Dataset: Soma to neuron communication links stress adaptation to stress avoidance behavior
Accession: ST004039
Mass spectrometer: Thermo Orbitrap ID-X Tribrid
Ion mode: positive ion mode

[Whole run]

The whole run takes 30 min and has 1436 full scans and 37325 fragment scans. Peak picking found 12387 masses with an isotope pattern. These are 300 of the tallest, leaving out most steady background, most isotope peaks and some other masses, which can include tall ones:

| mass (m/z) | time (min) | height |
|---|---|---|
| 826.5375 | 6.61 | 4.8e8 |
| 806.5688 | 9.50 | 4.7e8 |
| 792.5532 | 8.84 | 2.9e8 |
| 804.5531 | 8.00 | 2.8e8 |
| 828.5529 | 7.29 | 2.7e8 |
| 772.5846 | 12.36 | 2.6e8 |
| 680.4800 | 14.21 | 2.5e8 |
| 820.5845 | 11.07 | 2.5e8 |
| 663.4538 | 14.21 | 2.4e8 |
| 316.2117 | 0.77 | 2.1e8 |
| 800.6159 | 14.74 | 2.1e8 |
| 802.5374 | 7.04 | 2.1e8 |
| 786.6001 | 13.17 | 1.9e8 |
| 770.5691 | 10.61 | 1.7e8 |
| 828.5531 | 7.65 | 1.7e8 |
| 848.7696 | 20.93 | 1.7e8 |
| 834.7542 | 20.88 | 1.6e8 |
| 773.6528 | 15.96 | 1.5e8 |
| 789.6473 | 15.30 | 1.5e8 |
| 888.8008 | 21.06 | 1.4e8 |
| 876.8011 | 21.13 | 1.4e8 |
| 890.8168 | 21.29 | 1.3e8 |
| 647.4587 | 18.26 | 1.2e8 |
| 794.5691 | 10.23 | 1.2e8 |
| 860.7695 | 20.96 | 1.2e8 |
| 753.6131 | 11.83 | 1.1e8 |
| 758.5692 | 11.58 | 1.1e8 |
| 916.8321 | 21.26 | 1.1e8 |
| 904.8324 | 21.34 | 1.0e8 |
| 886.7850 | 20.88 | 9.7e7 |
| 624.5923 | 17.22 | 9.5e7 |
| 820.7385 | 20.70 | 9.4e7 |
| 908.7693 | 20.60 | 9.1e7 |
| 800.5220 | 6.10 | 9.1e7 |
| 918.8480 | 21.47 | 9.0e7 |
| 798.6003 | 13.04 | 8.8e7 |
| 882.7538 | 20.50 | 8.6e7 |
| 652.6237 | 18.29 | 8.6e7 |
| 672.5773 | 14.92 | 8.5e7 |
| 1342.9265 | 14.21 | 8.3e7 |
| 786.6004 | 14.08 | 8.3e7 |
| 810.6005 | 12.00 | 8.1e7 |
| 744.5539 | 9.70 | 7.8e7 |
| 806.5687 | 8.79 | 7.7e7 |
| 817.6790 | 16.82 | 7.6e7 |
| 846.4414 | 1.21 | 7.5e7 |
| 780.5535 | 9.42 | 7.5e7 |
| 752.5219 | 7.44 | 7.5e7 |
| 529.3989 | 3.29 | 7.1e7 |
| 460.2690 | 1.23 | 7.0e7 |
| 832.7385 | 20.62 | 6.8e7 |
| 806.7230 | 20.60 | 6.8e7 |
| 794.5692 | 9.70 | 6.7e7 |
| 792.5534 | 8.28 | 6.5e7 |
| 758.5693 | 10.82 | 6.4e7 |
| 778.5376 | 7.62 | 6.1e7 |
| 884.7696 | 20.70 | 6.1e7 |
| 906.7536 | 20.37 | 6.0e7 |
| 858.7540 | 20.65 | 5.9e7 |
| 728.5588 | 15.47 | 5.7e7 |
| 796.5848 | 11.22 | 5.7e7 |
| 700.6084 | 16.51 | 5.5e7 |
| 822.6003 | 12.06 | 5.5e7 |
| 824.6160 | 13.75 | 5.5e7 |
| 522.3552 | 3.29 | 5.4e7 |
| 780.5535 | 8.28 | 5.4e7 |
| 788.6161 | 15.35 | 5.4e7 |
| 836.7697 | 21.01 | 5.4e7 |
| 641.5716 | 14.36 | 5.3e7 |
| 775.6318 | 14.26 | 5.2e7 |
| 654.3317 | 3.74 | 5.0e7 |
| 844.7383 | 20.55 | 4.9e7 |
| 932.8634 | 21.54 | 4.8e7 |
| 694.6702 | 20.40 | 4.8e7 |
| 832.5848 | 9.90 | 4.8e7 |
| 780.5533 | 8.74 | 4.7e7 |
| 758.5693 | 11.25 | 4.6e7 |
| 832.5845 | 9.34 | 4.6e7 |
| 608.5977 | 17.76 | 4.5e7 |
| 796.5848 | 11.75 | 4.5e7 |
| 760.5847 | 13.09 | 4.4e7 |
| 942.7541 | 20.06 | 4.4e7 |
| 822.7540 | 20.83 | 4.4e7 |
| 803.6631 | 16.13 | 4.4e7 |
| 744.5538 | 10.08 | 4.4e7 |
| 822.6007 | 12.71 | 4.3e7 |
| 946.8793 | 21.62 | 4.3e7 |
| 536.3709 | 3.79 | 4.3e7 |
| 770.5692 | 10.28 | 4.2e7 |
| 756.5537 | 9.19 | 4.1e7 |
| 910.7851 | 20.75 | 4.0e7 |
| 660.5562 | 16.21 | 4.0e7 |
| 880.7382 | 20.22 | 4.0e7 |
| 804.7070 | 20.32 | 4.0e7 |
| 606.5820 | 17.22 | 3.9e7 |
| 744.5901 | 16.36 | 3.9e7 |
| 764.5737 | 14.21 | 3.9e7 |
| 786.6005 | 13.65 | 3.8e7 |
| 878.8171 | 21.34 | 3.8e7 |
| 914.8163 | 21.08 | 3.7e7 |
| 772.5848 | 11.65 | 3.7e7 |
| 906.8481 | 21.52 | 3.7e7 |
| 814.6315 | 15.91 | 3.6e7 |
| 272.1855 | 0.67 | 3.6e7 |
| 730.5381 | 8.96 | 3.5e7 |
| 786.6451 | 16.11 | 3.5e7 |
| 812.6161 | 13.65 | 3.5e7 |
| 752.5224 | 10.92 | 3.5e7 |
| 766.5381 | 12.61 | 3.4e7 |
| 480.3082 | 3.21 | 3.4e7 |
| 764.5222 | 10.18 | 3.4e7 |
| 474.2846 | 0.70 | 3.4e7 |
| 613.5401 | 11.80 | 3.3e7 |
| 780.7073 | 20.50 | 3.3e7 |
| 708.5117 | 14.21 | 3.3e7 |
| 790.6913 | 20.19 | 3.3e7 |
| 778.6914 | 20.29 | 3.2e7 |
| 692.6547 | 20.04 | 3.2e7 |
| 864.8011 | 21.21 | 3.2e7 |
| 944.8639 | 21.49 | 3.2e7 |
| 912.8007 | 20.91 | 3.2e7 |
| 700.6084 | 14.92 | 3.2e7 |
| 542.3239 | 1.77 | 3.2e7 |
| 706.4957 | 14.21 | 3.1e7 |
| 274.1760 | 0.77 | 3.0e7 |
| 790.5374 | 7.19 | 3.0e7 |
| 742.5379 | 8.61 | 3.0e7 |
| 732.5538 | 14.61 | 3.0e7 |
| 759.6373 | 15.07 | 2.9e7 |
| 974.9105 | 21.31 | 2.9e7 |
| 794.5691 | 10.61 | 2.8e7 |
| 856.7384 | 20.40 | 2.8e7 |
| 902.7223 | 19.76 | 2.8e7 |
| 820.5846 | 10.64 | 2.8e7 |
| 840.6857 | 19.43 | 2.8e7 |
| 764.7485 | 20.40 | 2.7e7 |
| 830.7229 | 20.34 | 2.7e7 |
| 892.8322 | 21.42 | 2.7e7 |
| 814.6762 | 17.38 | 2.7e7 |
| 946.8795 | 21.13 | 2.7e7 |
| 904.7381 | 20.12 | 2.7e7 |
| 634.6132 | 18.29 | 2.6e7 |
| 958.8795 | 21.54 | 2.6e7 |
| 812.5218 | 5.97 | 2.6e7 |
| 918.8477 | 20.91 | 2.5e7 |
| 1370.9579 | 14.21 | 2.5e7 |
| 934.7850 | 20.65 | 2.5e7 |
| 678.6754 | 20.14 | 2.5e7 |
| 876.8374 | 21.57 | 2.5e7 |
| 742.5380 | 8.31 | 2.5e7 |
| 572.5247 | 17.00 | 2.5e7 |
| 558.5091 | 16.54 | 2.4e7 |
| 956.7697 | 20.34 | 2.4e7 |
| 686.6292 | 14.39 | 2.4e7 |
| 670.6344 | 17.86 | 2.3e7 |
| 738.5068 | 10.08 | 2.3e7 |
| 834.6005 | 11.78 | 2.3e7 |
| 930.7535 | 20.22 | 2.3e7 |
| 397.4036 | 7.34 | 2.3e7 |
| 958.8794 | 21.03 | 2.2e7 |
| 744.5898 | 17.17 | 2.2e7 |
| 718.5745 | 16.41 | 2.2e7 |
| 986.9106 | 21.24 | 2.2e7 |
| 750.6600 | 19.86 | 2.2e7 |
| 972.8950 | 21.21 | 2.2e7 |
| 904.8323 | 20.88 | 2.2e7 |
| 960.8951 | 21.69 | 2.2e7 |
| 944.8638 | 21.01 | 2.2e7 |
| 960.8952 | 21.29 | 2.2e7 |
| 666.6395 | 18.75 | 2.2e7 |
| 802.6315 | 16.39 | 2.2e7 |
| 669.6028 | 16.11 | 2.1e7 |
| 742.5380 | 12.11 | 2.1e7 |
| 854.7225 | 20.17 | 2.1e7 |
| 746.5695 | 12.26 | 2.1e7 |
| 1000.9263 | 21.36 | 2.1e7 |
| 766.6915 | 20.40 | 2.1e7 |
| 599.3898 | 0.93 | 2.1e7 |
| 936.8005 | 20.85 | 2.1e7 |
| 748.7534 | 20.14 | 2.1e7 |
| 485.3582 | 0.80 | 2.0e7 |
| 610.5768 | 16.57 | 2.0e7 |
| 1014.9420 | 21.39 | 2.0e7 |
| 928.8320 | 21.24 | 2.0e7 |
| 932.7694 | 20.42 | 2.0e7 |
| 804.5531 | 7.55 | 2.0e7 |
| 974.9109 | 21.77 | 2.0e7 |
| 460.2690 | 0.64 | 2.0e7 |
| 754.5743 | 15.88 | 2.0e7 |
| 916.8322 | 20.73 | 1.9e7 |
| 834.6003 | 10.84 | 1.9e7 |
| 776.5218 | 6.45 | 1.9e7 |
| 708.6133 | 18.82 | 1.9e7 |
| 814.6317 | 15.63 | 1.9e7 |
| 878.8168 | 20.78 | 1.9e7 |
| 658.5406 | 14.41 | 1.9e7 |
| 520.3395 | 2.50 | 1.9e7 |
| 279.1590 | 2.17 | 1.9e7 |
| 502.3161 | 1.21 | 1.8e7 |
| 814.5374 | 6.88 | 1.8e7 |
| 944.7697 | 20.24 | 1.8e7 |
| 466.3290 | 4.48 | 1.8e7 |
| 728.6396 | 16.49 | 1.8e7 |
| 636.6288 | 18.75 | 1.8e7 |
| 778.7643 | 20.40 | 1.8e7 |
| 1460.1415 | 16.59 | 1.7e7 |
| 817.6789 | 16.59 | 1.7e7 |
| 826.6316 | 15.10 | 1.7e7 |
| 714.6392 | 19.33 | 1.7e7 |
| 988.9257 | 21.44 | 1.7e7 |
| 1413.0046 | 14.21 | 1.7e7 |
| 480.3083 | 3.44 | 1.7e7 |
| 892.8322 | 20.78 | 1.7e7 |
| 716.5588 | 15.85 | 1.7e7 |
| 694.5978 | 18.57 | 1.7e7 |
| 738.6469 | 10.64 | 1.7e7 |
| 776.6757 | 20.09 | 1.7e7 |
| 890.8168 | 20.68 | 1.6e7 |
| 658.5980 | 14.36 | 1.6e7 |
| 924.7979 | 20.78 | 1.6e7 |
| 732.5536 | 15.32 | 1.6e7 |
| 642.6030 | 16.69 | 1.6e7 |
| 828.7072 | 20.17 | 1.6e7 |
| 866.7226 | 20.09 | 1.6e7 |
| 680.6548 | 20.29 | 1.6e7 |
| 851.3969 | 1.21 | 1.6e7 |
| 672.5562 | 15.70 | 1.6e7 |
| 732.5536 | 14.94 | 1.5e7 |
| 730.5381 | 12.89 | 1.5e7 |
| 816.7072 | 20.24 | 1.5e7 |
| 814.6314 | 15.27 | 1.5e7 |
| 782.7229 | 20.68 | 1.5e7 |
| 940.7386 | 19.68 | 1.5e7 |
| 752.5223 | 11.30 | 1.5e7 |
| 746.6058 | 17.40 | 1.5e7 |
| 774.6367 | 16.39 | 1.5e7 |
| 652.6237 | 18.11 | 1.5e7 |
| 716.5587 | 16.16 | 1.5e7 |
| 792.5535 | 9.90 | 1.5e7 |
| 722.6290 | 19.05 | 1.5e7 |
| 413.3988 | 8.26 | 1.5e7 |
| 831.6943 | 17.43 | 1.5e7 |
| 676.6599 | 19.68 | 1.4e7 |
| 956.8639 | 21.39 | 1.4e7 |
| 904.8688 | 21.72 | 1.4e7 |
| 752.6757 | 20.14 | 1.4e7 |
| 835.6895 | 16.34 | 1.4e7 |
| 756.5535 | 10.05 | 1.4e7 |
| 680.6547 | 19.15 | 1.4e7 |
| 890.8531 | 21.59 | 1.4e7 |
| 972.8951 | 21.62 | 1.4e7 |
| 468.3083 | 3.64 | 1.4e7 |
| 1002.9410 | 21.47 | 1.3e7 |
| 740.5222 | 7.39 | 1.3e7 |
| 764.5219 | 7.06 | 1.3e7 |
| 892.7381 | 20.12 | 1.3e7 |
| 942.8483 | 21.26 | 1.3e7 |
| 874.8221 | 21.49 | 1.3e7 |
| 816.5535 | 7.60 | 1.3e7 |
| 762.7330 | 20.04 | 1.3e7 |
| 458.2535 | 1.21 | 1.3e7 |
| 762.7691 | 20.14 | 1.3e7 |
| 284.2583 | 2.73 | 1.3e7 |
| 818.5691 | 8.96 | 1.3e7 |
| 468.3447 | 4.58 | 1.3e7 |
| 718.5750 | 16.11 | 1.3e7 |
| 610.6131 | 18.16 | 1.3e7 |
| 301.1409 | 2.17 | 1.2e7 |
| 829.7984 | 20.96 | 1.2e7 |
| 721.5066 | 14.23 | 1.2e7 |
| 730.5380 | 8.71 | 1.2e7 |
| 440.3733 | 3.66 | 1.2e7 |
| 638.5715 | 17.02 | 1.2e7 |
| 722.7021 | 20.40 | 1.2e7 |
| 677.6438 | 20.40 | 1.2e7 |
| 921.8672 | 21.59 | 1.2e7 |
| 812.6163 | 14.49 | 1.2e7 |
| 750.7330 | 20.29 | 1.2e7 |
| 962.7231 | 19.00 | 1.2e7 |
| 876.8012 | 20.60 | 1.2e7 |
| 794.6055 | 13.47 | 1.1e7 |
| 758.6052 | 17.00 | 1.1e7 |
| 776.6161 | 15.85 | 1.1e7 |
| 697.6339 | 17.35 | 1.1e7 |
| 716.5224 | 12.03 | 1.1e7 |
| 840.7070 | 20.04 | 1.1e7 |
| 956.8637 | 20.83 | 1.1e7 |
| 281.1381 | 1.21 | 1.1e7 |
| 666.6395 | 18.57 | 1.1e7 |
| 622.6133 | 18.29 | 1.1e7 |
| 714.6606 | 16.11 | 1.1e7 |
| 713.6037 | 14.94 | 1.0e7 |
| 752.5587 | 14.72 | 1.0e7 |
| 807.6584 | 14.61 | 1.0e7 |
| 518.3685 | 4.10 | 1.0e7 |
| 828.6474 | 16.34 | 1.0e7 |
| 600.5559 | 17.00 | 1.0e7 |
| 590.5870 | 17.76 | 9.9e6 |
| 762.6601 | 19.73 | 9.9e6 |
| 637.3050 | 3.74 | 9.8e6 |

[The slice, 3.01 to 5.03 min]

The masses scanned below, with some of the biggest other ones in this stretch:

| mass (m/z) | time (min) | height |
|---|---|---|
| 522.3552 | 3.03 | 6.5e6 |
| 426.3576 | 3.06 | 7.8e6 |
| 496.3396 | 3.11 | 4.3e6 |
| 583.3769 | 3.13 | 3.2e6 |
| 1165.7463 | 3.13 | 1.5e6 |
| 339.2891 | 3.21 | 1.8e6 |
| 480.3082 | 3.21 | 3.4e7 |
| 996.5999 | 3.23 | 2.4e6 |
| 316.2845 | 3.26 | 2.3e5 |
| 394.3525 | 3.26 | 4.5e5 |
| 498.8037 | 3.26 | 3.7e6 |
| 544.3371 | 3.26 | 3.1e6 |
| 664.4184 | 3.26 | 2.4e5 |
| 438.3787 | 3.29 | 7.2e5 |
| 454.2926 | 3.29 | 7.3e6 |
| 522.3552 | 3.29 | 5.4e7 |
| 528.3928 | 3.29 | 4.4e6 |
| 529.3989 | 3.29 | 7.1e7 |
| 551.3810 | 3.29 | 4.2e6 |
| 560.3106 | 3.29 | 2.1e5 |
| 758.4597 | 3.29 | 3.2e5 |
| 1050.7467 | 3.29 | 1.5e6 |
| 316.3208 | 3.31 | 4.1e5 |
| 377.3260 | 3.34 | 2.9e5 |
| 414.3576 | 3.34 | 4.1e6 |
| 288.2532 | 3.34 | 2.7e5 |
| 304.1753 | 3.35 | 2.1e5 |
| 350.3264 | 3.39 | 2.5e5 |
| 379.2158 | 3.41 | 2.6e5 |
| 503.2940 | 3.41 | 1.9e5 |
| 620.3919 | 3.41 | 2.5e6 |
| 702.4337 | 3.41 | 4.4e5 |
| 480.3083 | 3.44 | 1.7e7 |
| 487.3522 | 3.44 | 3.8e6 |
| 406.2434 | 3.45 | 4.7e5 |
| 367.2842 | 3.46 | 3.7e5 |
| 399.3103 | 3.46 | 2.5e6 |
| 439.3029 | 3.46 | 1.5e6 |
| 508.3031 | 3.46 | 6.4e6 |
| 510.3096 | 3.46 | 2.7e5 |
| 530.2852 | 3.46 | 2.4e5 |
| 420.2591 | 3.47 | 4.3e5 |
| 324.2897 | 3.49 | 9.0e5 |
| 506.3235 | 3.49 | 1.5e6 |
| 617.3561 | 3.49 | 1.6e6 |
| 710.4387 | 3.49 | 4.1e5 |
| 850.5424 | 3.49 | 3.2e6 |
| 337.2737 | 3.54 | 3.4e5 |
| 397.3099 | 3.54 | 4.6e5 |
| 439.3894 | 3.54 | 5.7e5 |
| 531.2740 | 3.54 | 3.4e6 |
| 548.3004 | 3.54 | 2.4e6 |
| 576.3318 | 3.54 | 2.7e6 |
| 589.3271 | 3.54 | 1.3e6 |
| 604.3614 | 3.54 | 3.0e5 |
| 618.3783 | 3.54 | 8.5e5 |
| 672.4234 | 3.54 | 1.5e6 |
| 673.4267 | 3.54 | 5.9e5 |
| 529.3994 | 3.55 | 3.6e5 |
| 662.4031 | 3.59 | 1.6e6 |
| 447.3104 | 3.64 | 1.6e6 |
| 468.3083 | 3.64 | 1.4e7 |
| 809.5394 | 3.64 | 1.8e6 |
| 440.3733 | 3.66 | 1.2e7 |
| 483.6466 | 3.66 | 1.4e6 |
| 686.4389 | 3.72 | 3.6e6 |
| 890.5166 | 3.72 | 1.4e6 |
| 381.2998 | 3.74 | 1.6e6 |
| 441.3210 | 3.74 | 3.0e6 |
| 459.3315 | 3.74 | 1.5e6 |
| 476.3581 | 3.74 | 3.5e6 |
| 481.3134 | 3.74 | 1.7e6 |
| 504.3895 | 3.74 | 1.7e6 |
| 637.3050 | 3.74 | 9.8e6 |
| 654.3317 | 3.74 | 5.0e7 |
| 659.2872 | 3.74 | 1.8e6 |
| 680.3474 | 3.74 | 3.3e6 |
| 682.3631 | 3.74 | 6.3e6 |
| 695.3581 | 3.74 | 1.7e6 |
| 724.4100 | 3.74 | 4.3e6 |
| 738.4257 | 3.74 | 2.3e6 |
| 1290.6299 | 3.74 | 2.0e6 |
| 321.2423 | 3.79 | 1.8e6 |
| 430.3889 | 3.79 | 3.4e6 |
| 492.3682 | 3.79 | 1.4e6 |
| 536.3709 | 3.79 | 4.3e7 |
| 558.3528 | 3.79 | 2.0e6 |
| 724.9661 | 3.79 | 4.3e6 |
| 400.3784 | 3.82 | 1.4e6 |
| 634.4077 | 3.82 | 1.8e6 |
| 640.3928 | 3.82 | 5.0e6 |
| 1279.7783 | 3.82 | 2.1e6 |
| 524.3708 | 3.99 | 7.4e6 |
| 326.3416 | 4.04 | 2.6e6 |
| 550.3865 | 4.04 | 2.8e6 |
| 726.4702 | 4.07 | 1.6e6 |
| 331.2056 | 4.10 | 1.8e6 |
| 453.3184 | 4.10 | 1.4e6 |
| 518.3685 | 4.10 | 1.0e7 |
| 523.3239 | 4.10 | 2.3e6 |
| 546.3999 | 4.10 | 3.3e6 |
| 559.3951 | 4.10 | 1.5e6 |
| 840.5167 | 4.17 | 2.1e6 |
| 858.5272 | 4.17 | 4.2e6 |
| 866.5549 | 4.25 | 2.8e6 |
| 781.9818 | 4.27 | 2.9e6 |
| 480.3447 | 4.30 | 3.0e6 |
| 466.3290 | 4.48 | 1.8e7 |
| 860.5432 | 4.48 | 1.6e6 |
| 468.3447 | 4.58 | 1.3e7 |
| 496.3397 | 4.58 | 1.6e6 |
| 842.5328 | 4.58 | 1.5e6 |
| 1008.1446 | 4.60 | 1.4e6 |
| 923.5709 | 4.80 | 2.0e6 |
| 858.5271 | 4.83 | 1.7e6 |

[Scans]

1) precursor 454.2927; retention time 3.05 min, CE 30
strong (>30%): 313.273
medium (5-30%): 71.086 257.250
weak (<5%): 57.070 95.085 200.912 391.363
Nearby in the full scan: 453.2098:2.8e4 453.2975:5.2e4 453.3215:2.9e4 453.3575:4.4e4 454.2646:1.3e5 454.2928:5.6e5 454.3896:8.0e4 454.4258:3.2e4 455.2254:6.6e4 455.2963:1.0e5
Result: [M+H]+ of LPE 16:0, C21H44NO7P (rule-based lipid annotation).
Annotated peaks:
  313.273 = C19H37O3+
  71.086 = C5H11+

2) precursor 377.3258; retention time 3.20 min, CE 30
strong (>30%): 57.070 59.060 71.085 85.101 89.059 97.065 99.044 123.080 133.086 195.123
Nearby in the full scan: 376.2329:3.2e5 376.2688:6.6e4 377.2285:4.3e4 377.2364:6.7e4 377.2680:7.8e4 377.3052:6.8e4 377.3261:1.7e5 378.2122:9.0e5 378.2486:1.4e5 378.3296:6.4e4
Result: C21H45O5+; most likely C21H44O5 as [M+H]+. No structure assigned. Estimated probability 0.94.
Ranked candidates for C21H44O5 [M+H]+:
  2-[2-[2-(2-tridecoxyethoxy)ethoxy]ethoxy]ethanol, CCCCCCCCCCCCCOCCOCCOCCOCCO, p=0.48
  none of these, p=0.52
Annotated peaks:
  195.123 = C8H19O5+
  123.080 = C8H11O+
  99.044 = C5H7O2+
  97.065 = C6H9O+
  85.101 = C6H13+
  71.085 = C5H11+
  57.070 = C4H9+

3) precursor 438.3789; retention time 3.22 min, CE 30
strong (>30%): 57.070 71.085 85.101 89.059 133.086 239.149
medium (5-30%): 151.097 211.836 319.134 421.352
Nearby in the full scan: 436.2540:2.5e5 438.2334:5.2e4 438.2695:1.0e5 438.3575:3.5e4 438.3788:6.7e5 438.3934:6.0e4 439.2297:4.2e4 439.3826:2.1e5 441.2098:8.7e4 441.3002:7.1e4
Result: C23H52NO6+; most likely C23H48O6 as [M+NH4]+. No structure assigned. Estimated probability 0.98. Class: Organooxygen compounds.
Annotated peaks:
  421.352 = C23H49O6+
  239.149 = C10H23O6+
  151.097 = C6H15O4+
  85.101 = C6H13+
  71.085 = C5H11+
  57.070 = C4H9+

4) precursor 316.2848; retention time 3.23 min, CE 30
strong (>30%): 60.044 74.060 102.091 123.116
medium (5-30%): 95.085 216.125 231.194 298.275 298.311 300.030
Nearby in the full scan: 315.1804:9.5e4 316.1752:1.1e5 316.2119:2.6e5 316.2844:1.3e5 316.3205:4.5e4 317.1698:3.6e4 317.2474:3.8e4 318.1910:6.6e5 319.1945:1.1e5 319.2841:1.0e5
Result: The ion is C18H38NO3+. Estimated probability 0.91.
Annotated peaks:
  123.116 = C9H15+
  102.091 = C5H12NO+
  95.085 = C7H11+
  74.060 = C3H8NO+
  60.044 = C2H6NO+

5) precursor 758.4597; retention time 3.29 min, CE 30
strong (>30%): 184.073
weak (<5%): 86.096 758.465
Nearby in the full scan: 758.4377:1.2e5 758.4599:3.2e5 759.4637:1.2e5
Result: Ranked ion formulas (unconfirmed): C44H65NNaO8+ 0.23.

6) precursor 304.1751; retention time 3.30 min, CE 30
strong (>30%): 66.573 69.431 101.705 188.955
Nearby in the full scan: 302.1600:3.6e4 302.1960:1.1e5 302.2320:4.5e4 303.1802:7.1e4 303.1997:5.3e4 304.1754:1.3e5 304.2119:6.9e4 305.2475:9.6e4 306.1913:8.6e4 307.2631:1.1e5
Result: Ion formula probably C14H26NO6+. This scan alone may not settle the call. Much of the strong signal is not assigned to this ion.

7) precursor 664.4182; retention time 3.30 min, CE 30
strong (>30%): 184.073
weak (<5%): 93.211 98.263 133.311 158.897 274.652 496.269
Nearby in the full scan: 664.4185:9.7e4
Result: A weak lead: PS 27:1, C33H62NO10P, [M+H]+. Estimated probability 0.62.
Annotated peaks:
  184.073 = C5H15NO4P+

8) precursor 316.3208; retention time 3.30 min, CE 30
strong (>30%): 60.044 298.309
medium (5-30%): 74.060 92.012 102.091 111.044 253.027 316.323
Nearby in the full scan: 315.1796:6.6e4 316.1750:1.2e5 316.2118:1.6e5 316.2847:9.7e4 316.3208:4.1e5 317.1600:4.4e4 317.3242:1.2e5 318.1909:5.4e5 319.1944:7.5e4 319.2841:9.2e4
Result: The ion is C19H42NO2+. Estimated probability 0.99.
Annotated peaks:
  316.323 = C19H42NO2+ precursor
  298.309 = C19H40NO+
  102.091 = C5H12NO+
  74.060 = C3H8NO+
  60.044 = C2H6NO+

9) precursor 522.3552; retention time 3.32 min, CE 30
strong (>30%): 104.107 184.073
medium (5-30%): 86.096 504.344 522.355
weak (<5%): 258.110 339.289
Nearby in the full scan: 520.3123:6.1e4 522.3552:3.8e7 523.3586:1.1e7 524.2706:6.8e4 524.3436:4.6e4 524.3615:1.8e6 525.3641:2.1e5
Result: Level 3: LPC 18:1 | C26H52NO7P | [M+H]+. The chain is known only by its carbons and double bonds.
Annotated peaks:
  522.355 = C26H53NO7P+ precursor
  504.344 = C26H51NO6P+
  184.073 = C5H15NO4P+
  104.107 = C5H14NO+
  86.096 = C5H12N+

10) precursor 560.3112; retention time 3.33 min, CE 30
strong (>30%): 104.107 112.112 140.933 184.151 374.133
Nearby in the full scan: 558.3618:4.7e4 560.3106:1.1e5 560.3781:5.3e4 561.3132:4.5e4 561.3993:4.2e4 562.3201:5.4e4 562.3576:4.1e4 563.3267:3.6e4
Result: Appears at about the same time as scan 9, and together they fit one molecule, C26H52NO7P, as [M+H]+ there and [M+K]+ here. Probably LPC 18:1, C26H52NO7P, as [M+K]+. Another ion of the same compound would help confirm this. Estimated probability 0.84.
Annotated peaks:
  112.112 = C7H14N+
  104.107 = C5H14NO+

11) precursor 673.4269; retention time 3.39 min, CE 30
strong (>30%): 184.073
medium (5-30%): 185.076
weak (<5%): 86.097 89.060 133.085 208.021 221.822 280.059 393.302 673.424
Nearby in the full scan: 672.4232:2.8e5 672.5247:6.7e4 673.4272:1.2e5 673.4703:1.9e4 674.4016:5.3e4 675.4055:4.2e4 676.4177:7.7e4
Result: Ion formula probably C35H63NO9P+. What was isolated is the M+1 isotope of that ion. Estimated probability 0.88.

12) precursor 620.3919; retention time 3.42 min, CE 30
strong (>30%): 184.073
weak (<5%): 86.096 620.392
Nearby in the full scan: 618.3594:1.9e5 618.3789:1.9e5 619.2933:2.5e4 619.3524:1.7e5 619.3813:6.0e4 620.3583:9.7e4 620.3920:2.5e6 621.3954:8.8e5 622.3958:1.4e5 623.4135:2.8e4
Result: The ion is C31H59NO9P+. Estimated probability 0.97.
Annotated peaks:
  620.392 = C31H59NO9P+ precursor
  184.073 = C5H15NO4P+

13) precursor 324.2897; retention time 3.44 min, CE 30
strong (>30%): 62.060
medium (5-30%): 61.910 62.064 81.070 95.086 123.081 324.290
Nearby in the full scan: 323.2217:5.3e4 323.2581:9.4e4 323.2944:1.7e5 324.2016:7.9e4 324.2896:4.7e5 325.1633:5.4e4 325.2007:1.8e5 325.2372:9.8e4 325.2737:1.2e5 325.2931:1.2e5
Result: Fragments are those of a N-acylethanolamine. Mass fits NAE 18:2, C20H37NO2, as [M+H]+.
Annotated peaks:
  324.290 = C20H38NO2+ precursor
  123.081 = C8H11O+
  95.086 = C7H11+
  81.070 = C6H9+
  62.060 = C2H8NO+

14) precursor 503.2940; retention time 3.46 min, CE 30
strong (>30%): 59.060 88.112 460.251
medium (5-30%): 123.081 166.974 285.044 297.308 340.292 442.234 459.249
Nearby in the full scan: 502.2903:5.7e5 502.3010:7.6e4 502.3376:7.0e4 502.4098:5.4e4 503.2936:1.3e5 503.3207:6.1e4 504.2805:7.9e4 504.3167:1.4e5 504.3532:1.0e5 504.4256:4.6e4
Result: The ion is C23H46NNaO7P+. What was isolated is the M+1 isotope of that ion. The spectrum may be mixed.

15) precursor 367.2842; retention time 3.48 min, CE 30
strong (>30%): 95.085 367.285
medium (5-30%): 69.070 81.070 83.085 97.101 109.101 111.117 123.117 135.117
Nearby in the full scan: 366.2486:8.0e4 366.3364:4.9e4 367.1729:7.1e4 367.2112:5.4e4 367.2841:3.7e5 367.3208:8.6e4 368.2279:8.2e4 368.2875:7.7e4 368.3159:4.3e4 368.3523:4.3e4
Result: The ion is C22H39O4+. Estimated probability 1.00.
Annotated peaks:
  367.285 = C22H39O4+ precursor
  135.117 = C10H15+
  123.117 = C9H15+
  111.117 = C8H15+
  109.101 = C8H13+
  97.101 = C7H13+
  95.085 = C7H11+
  83.085 = C6H11+
  81.070 = C6H9+
  69.070 = C5H9+

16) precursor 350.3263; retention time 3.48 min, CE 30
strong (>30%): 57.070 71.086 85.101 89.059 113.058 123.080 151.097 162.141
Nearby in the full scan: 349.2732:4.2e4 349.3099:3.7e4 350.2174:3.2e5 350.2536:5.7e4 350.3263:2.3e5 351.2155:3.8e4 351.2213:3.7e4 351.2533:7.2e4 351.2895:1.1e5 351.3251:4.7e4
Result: Tentatively 2-[2-(2-tridecoxyethoxy)ethoxy]ethanol, CCCCCCCCCCCCCOCCOCCOCCO or a related isomer (C19H40O4, [M+NH4]+). Estimated probability 0.63. The spectrum may be mixed.
Annotated peaks:
  162.141 = C12H18+•
  151.097 = C6H15O4+
  123.080 = C8H11O+
  85.101 = C6H13+
  71.086 = C5H11+
  57.070 = C4H9+

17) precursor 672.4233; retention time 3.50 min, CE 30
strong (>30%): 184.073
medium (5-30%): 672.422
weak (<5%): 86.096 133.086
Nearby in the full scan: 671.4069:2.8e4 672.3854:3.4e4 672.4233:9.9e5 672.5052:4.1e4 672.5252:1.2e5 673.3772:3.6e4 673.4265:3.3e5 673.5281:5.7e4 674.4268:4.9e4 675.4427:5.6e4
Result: C35H63NO9P+; most likely C35H62NO9P as [M+H]+. No structure assigned. Estimated probability 0.85.
Annotated peaks:
  672.422 = C35H63NO9P+ precursor
  184.073 = C5H15NO4P+

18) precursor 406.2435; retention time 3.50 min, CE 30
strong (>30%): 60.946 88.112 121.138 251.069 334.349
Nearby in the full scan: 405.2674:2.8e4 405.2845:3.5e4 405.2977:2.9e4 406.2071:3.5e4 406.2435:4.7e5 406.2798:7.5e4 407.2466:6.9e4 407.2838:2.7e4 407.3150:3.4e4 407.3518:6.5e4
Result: Ion formula probably C19H36NO8+. Another ion of the same compound would help confirm this. Much of the strong signal is not assigned to this ion.

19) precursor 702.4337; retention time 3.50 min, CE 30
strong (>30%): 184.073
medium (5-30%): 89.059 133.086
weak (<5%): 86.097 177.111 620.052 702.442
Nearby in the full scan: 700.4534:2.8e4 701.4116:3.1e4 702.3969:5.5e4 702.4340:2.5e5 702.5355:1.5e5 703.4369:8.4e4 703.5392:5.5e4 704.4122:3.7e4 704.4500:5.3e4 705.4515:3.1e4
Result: A weak lead: PS 30:3, C36H64NO10P, [M+H]+. Estimated probability 0.54.
Annotated peaks:
  184.073 = C5H15NO4P+

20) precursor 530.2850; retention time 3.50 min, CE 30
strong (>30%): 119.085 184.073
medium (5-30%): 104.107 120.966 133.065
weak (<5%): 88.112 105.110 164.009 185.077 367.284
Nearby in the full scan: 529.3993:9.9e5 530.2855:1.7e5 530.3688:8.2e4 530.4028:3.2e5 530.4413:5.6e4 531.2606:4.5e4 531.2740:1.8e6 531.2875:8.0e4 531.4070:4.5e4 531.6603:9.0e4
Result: Lipid PE 19:1 (C24H46NO8P, [M+Na]+); chains and positions are not fixed. Another ion of the same compound would help confirm this. Estimated probability 0.91.
Annotated peaks:
  133.065 = C9H9O+
  119.085 = C9H11+
  104.107 = C5H14NO+

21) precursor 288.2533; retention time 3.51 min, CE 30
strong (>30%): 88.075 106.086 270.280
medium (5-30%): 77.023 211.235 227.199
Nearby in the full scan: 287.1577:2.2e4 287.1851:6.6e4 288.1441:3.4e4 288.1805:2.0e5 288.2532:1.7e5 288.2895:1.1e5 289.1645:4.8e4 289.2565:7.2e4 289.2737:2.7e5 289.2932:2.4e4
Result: By mass alone: 106.086 C4H12NO2+, 88.075 C4H10NO+, 77.023 C2H5O3+. The spectrum may be mixed.

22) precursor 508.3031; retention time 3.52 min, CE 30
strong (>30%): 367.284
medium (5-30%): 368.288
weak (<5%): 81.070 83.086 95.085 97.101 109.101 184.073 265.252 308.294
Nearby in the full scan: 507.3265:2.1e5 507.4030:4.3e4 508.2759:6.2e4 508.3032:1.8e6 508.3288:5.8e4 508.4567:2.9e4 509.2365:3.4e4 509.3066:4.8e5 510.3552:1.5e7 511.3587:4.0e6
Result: Comes out with scan 20, and together they fit one molecule, C24H46NO8P, as [M+Na]+ there and [M+H]+ here. That would make the ion C24H47NO8P+.
Annotated peaks:
  367.284 = C22H39O4+
  95.085 = C7H11+

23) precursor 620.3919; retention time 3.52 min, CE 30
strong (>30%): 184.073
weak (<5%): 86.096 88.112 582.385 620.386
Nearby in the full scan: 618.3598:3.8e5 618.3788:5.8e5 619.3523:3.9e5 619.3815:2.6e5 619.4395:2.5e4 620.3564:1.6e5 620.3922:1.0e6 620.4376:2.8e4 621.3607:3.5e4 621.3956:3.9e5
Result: Ion formula probably C31H59NO9P+.
Annotated peaks:
  620.386 = C31H59NO9P+ precursor
  184.073 = C5H15NO4P+

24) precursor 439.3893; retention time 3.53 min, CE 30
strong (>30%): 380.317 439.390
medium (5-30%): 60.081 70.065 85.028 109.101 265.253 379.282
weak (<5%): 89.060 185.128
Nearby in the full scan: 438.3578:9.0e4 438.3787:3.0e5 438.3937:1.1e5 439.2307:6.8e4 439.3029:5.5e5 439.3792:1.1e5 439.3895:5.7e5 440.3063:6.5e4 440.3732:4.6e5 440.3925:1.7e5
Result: The ion is C26H51N2O3+. The spectrum may be mixed.

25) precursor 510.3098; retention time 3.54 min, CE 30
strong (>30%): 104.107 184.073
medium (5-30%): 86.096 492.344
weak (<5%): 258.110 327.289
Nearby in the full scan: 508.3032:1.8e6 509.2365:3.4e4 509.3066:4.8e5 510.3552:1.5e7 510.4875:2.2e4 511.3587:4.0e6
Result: A weak lead: PE 19:1, C24H46NO8P, [M+H]+. What was isolated is the M+2 isotope of that ion. Estimated probability 0.55. The spectrum may be mixed.

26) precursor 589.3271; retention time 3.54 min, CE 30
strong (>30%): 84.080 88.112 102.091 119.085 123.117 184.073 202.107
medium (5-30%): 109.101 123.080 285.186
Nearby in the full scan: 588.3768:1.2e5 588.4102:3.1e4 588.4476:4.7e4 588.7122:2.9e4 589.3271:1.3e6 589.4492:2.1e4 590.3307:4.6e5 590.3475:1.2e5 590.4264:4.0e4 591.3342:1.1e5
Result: By mass alone: 123.117 C9H15+, 123.080 C8H11O+, 119.085 C9H11+, 109.101 C8H13+, 102.091 C5H12NO+, 88.112 C5H14N+, 84.080 C5H10N+. Possible markers: 84.080 (lysine or pipecolate immonium).

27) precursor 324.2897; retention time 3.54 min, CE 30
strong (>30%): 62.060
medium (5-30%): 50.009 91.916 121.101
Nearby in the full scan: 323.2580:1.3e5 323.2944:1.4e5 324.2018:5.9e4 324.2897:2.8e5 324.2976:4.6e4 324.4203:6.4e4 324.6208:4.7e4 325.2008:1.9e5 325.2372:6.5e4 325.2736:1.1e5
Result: Probably NAE 18:2, C20H37NO2, as [M+H]+. Estimated probability 0.72. The spectrum may be mixed.
Annotated peaks:
  121.101 = C9H13+
  62.060 = C2H8NO+

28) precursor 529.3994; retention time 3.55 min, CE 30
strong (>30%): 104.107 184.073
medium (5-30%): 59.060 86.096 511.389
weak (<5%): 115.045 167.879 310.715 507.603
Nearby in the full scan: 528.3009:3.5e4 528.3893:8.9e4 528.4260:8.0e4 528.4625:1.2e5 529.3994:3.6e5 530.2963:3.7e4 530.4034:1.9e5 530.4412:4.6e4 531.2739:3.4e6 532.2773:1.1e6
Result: By mass alone: 104.107 C5H14NO+, 86.096 C5H12N+, 59.060 C2H7N2+. Possible markers: 104.107 (choline).

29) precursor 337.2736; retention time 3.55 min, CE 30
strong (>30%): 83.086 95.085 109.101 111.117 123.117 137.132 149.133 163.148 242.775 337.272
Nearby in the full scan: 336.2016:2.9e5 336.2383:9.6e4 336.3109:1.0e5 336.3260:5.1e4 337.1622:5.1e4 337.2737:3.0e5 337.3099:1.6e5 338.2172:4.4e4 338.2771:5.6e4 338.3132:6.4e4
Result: The ion is C21H37O3+. Possibly formed in the source. Estimated probability 0.97.
Annotated peaks:
  337.272 = C21H37O3+ precursor
  163.148 = C12H19+
  149.133 = C11H17+
  137.132 = C10H17+
  123.117 = C9H15+
  111.117 = C8H15+
  109.101 = C8H13+
  95.085 = C7H11+
  83.086 = C6H11+

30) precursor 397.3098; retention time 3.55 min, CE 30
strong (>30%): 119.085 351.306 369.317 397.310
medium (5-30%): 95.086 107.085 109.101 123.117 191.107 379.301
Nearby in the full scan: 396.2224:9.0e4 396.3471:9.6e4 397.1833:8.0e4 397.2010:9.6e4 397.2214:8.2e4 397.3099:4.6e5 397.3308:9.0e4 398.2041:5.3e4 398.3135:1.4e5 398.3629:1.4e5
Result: The ion is C27H41O2+. Estimated probability 0.99.
Annotated peaks:
  397.310 = C27H41O2+ precursor
  191.107 = C12H15O2+
  123.117 = C9H15+
  119.085 = C9H11+
  109.101 = C8H13+
  107.085 = C8H11+
  95.086 = C7H11+

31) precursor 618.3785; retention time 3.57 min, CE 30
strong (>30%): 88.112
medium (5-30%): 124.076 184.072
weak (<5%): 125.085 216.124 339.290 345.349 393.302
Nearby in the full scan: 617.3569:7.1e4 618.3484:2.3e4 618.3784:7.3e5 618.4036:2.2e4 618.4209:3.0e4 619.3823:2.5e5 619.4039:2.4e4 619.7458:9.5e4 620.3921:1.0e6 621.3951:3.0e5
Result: A weak lead: PE 26:3;O, C31H56NO9P, [M+H]+. This scan alone may not settle the call. Estimated probability 0.64.
Annotated peaks:
  184.072 = C5H15NO4P+
  124.076 = C7H10NO+
  88.112 = C5H14N+

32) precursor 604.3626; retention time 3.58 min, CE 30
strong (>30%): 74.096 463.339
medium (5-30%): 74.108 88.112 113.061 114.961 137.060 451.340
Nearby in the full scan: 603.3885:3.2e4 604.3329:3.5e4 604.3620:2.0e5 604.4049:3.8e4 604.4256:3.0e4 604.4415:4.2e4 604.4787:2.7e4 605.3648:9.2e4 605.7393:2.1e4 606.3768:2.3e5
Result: By mass alone: 137.060 C8H9O2+, 88.112 C5H14N+, 74.096 C4H12N+.

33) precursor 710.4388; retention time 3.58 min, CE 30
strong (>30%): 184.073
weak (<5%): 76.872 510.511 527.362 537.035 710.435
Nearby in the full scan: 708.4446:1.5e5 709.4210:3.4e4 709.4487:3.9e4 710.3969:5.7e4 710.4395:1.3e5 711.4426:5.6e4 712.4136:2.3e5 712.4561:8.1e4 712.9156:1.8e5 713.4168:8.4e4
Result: Probably PS O-32:6, C38H64NO9P, as [M+H]+. Estimated probability 0.72.
Annotated peaks:
  710.435 = C38H65NO9P+ precursor
  184.073 = C5H15NO4P+

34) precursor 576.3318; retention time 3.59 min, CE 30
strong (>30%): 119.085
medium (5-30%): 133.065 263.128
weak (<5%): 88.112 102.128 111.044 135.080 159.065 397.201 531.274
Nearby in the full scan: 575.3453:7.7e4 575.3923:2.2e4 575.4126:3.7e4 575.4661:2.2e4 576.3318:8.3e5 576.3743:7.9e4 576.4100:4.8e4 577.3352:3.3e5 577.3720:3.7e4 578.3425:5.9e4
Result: Ranked ion formulas (unconfirmed): C35H46NO6+ 0.83. Assuming C35H46NO6+: fragment formulas: 263.128 C15H19O4+, 133.065 C9H9O+, 119.085 C9H11+.

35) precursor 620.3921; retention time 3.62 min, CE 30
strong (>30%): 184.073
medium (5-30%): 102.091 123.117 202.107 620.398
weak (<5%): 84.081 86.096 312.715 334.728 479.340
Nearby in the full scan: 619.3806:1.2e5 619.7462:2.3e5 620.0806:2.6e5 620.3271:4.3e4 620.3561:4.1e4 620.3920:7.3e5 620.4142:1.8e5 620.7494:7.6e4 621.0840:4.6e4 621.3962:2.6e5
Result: Ion formula probably C31H59NO9P+. The spectrum may be mixed.
Annotated peaks:
  620.398 = C31H59NO9P+ precursor
  202.107 = C9H16NO4+
  184.073 = C5H15NO4P+
  123.117 = C9H15+
  102.091 = C5H12NO+

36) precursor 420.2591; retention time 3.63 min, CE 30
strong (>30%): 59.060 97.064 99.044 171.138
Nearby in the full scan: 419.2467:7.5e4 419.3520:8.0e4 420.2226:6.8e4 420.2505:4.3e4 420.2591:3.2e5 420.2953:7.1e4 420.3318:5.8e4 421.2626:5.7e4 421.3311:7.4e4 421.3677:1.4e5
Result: Ion formula probably C20H38NO8+. Another ion of the same compound would help confirm this. Estimated probability 0.73.
Annotated peaks:
  171.138 = C10H19O2+
  99.044 = C5H7O2+
  97.064 = C6H9O+

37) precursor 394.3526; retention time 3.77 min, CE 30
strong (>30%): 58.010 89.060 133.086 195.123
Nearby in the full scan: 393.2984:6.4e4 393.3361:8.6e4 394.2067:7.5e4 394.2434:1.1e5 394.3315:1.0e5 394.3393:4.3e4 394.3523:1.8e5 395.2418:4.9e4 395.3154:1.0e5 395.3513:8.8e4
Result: This mass peaks at the same time as that of scan 2, and the two masses fit one molecule, C21H44O5, as [M+H]+ there and [M+NH4]+ here. The ion is then C21H48NO5+.
Ranked candidates for C21H44O5 [M+NH4]+:
  2-[2-[2-(2-tridecoxyethoxy)ethoxy]ethoxy]ethanol, CCCCCCCCCCCCCOCCOCCOCCOCCO, p=0.26
  2-[2-[2-(2-tridecan-5-yloxyethoxy)ethoxy]ethoxy]ethanol, CCCCCCCCC(CCCC)OCCOCCOCCOCCO, p=0.04
  2-[2-[2-[2-(11-methyldodecoxy)ethoxy]ethoxy]ethoxy]ethanol, CC(C)CCCCCCCCCCOCCOCCOCCOCCO, p=0.03
  none of these, p=0.67
Annotated peaks:
  195.123 = C8H19O5+

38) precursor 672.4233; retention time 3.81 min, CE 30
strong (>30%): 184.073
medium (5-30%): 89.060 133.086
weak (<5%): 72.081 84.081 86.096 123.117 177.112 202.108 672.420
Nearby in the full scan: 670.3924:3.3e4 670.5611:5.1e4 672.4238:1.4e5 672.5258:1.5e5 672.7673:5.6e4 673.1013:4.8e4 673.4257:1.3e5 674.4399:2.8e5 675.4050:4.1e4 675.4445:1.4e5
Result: By mass alone: 133.086 C6H13O3+, 89.060 C4H9O2+. The spectrum may be mixed.

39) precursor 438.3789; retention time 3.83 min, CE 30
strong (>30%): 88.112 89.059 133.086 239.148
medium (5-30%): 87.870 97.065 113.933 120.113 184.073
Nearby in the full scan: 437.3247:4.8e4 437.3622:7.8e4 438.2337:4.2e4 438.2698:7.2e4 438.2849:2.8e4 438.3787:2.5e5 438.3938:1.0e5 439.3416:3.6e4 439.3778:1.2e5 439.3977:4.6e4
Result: The ion is C23H52NO6+. Estimated probability 0.97. Class: Organooxygen compounds.
Annotated peaks:
  239.148 = C10H23O6+
  97.065 = C6H9O+

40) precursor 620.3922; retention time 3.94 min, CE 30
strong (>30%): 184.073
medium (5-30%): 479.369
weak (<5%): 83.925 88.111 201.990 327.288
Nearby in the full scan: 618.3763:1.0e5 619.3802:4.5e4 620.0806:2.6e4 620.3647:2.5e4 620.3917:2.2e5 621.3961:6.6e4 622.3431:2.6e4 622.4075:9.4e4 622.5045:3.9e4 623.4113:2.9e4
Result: Ion formula probably C31H59NO9P+. Estimated probability 0.65.
Annotated peaks:
  327.288 = C20H39O3+
  201.990 = C6H5NO5P+
  184.073 = C5H15NO4P+
  88.111 = C5H14N+

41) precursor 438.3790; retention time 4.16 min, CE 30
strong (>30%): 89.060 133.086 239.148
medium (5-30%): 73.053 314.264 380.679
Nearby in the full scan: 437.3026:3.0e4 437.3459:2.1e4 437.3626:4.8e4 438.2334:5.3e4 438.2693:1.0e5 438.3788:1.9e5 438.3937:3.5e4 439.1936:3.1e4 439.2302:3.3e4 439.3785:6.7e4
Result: The ion is C23H52NO6+. Estimated probability 0.97.
Annotated peaks:
  239.148 = C10H23O6+

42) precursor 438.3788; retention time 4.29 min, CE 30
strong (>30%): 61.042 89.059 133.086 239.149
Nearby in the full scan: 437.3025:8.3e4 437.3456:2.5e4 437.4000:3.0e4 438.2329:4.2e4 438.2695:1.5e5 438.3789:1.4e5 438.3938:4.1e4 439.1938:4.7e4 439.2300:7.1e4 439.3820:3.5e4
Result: The ion is C23H52NO6+. Estimated probability 0.93.
Ranked candidates for C23H48O6 [M+NH4]+:
  2-[2-[2-[2-(2-tridecoxyethoxy)ethoxy]ethoxy]ethoxy]ethanol, CCCCCCCCCCCCCOCCOCCOCCOCCOCCO, p=0.17
  CC(C)CC(C)CCCC(C)CCOCCOCCOCCOCCOCCO, p=0.06
  CCC(CCCCCCOCCOCCOCCOCCOCCO)CC(C)C, p=0.04
  none of these, p=0.73
Annotated peaks:
  239.149 = C10H23O6+

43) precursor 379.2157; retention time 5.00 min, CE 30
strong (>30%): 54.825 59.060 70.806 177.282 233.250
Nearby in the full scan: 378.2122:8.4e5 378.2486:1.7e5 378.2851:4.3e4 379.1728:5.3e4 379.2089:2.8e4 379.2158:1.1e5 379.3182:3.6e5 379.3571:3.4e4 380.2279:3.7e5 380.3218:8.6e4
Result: Ion formula probably C17H32NO8+. What was isolated is the M+1 isotope of that ion. The spectrum may be mixed.

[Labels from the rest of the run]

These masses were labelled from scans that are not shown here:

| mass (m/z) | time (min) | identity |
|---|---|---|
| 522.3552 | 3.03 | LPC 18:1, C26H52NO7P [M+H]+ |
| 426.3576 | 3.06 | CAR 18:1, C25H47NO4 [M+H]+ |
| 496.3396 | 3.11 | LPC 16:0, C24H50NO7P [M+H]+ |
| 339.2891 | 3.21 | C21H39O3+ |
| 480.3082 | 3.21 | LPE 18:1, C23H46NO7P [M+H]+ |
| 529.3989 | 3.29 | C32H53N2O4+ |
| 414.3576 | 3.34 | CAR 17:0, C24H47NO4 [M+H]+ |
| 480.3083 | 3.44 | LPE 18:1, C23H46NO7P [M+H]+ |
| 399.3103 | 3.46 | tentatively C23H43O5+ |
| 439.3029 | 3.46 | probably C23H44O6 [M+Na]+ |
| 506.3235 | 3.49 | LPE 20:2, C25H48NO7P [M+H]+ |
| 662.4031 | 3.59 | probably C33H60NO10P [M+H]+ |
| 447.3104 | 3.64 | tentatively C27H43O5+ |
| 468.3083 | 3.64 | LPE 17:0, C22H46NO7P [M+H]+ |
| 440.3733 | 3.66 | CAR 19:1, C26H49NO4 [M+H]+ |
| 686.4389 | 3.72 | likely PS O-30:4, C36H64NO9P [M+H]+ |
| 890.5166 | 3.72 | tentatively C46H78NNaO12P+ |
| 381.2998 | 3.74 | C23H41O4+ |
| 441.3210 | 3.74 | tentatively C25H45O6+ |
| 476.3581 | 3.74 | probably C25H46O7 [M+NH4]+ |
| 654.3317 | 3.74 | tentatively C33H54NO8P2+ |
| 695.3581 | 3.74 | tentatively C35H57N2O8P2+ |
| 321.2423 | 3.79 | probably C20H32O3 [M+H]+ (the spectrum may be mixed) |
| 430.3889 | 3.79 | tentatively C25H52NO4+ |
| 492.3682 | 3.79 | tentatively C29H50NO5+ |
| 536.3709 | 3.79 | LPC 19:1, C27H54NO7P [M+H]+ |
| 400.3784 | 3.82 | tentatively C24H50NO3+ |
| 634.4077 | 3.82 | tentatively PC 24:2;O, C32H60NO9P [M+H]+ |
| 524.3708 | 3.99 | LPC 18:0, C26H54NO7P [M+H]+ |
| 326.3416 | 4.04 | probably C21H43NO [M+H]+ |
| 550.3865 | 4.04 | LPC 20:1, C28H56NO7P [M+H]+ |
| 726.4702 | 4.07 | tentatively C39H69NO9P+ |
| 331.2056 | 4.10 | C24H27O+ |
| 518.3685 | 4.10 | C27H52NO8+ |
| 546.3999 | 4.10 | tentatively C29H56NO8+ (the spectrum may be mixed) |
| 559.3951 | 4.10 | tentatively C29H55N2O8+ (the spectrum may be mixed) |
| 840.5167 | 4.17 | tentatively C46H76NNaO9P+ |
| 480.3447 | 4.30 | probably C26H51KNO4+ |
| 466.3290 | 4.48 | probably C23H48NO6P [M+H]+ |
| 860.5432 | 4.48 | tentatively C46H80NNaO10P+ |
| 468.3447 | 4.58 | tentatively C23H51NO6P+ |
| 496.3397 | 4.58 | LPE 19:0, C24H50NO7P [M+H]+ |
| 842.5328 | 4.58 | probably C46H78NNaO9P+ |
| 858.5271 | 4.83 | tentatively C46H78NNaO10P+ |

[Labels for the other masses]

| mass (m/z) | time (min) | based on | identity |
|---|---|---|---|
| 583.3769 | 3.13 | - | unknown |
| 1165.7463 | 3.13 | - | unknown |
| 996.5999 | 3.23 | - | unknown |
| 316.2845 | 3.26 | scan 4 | C18H38NO3+ |
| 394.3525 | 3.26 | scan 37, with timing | probably [M+NH4]+ of the molecule that gives 377.3260 (C21H44O5) |
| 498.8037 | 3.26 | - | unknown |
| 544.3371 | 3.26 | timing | probably [M+Na]+ of the molecule that gives 522.3552 (LPC 18:1) |
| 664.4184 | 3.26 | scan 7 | tentatively PS 27:1, C33H62NO10P [M+H]+ |
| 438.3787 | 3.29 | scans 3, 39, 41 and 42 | probably C23H48O6 [M+NH4]+ |
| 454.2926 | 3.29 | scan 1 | LPE 16:0, C21H44NO7P [M+H]+ |
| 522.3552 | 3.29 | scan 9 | LPC 18:1, C26H52NO7P [M+H]+ |
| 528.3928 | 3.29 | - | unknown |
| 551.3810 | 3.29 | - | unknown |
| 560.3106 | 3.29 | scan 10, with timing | probably [M+K]+ of the molecule that gives 522.3552 (LPC 18:1) |
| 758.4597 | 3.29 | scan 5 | unknown |
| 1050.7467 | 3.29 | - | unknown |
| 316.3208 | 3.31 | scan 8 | C19H42NO2+ |
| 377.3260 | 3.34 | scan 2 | probably C21H44O5 [M+H]+ |
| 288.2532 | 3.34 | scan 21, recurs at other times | unknown (perhaps background, or a peak's tail) |
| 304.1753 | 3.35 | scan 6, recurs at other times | tentatively C14H26NO6+ (the spectrum may be mixed) (perhaps background, or a peak's tail) |
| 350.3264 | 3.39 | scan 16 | tentatively 2-[2-(2-tridecoxyethoxy)ethoxy]ethanol or an isomer, C19H40O4 [M+NH4]+ (the spectrum may be mixed), usually a lab contaminant |
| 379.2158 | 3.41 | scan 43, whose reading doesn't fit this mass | unknown |
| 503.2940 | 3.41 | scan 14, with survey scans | probably an isotope peak of 502.2903 |
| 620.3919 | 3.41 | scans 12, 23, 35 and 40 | C31H59NO9P+ |
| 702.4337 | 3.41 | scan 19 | tentatively PS 30:3, C36H64NO10P [M+H]+ |
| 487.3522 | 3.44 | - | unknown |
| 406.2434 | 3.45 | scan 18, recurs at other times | tentatively C19H36NO8+ (the spectrum may be mixed) (perhaps background, or a peak's tail) |
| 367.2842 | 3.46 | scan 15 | C22H39O4+ |
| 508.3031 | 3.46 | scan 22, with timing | probably [M+H]+ of the molecule that gives 530.2852 (likely PE 19:1) |
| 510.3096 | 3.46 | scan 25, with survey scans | probably an isotope peak of 508.3031 |
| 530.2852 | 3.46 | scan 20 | likely PE 19:1, C24H46NO8P [M+Na]+ |
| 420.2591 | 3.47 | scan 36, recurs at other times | tentatively C20H38NO8+ (perhaps background, or a peak's tail) |
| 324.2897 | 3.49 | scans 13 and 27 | NAE 18:2, C20H37NO2 [M+H]+ |
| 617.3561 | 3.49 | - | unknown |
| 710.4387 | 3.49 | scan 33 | likely PS O-32:6, C38H64NO9P [M+H]+ |
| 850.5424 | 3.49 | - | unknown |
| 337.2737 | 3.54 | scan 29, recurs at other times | C21H37O3+ (perhaps background, or a peak's tail) |
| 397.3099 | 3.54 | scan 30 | C27H41O2+ |
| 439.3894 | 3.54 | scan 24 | probably C26H51N2O3+ (the spectrum may be mixed) |
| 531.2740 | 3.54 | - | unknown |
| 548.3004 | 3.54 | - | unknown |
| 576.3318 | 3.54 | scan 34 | unknown |
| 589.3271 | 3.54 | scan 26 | unknown |
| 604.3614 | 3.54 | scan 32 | unknown |
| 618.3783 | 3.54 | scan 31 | tentatively PE 26:3;O, C31H56NO9P [M+H]+ |
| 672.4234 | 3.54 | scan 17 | probably C35H62NO9P [M+H]+ |
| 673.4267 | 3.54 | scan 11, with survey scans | probably an isotope peak of 672.4234 |
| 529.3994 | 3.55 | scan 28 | unknown |
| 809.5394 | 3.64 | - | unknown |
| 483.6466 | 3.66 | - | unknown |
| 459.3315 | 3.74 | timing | probably [M+H]+ of the molecule that gives 476.3581 (C25H46O7) |
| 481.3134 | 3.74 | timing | probably [M+Na]+ of the molecule that gives 476.3581 (C25H46O7) |
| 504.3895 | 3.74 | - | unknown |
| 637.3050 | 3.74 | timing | probably [M+H]+ of the molecule that gives 654.3317 (tentatively C33H50O8P2) |
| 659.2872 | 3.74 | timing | probably [M+Na]+ of the molecule that gives 654.3317 (tentatively C33H50O8P2) |
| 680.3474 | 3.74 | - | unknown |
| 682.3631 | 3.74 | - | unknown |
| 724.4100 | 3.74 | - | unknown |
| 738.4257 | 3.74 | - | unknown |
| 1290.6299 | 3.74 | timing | probably [2M+NH4]+ of the molecule that gives 654.3317 (tentatively C33H50O8P2) |
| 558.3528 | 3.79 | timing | probably [M+Na]+ of the molecule that gives 536.3709 (LPC 19:1) |
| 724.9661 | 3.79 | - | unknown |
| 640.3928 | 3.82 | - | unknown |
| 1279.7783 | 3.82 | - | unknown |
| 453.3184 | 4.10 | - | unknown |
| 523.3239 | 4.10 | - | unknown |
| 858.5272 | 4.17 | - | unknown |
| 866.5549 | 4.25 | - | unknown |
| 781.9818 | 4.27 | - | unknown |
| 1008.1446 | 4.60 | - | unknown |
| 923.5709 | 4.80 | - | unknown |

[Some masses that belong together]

- At 3.29 min, 3 masses probably come from one molecule, LPC 18:1 (C26H52NO7P): 522.3552 [M+H]+, 544.3371 [M+Na]+ and 560.3106 [M+K]+.
- At 3.34 min, 2 masses probably come from one molecule, C21H44O5: 377.3260 [M+H]+ and 394.3525 [M+NH4]+.
- At 3.46 min, 2 masses probably come from one molecule, likely PE 19:1 (C24H46NO8P): 530.2852 [M+Na]+ and 508.3031 [M+H]+.
- At 3.74 min, 3 masses probably come from one molecule, C25H46O7: 476.3581 [M+NH4]+, 459.3315 [M+H]+ and 481.3134 [M+Na]+.
- At 3.74 min, 4 masses probably come from one molecule, C33H50O8P2: 654.3317 [M+NH4]+, 637.3050 [M+H]+, 659.2872 [M+Na]+ and 1290.6299 [2M+NH4]+.
- At 3.79 min, 2 masses probably come from one molecule, LPC 19:1 (C27H54NO7P): 536.3709 [M+H]+ and 558.3528 [M+Na]+.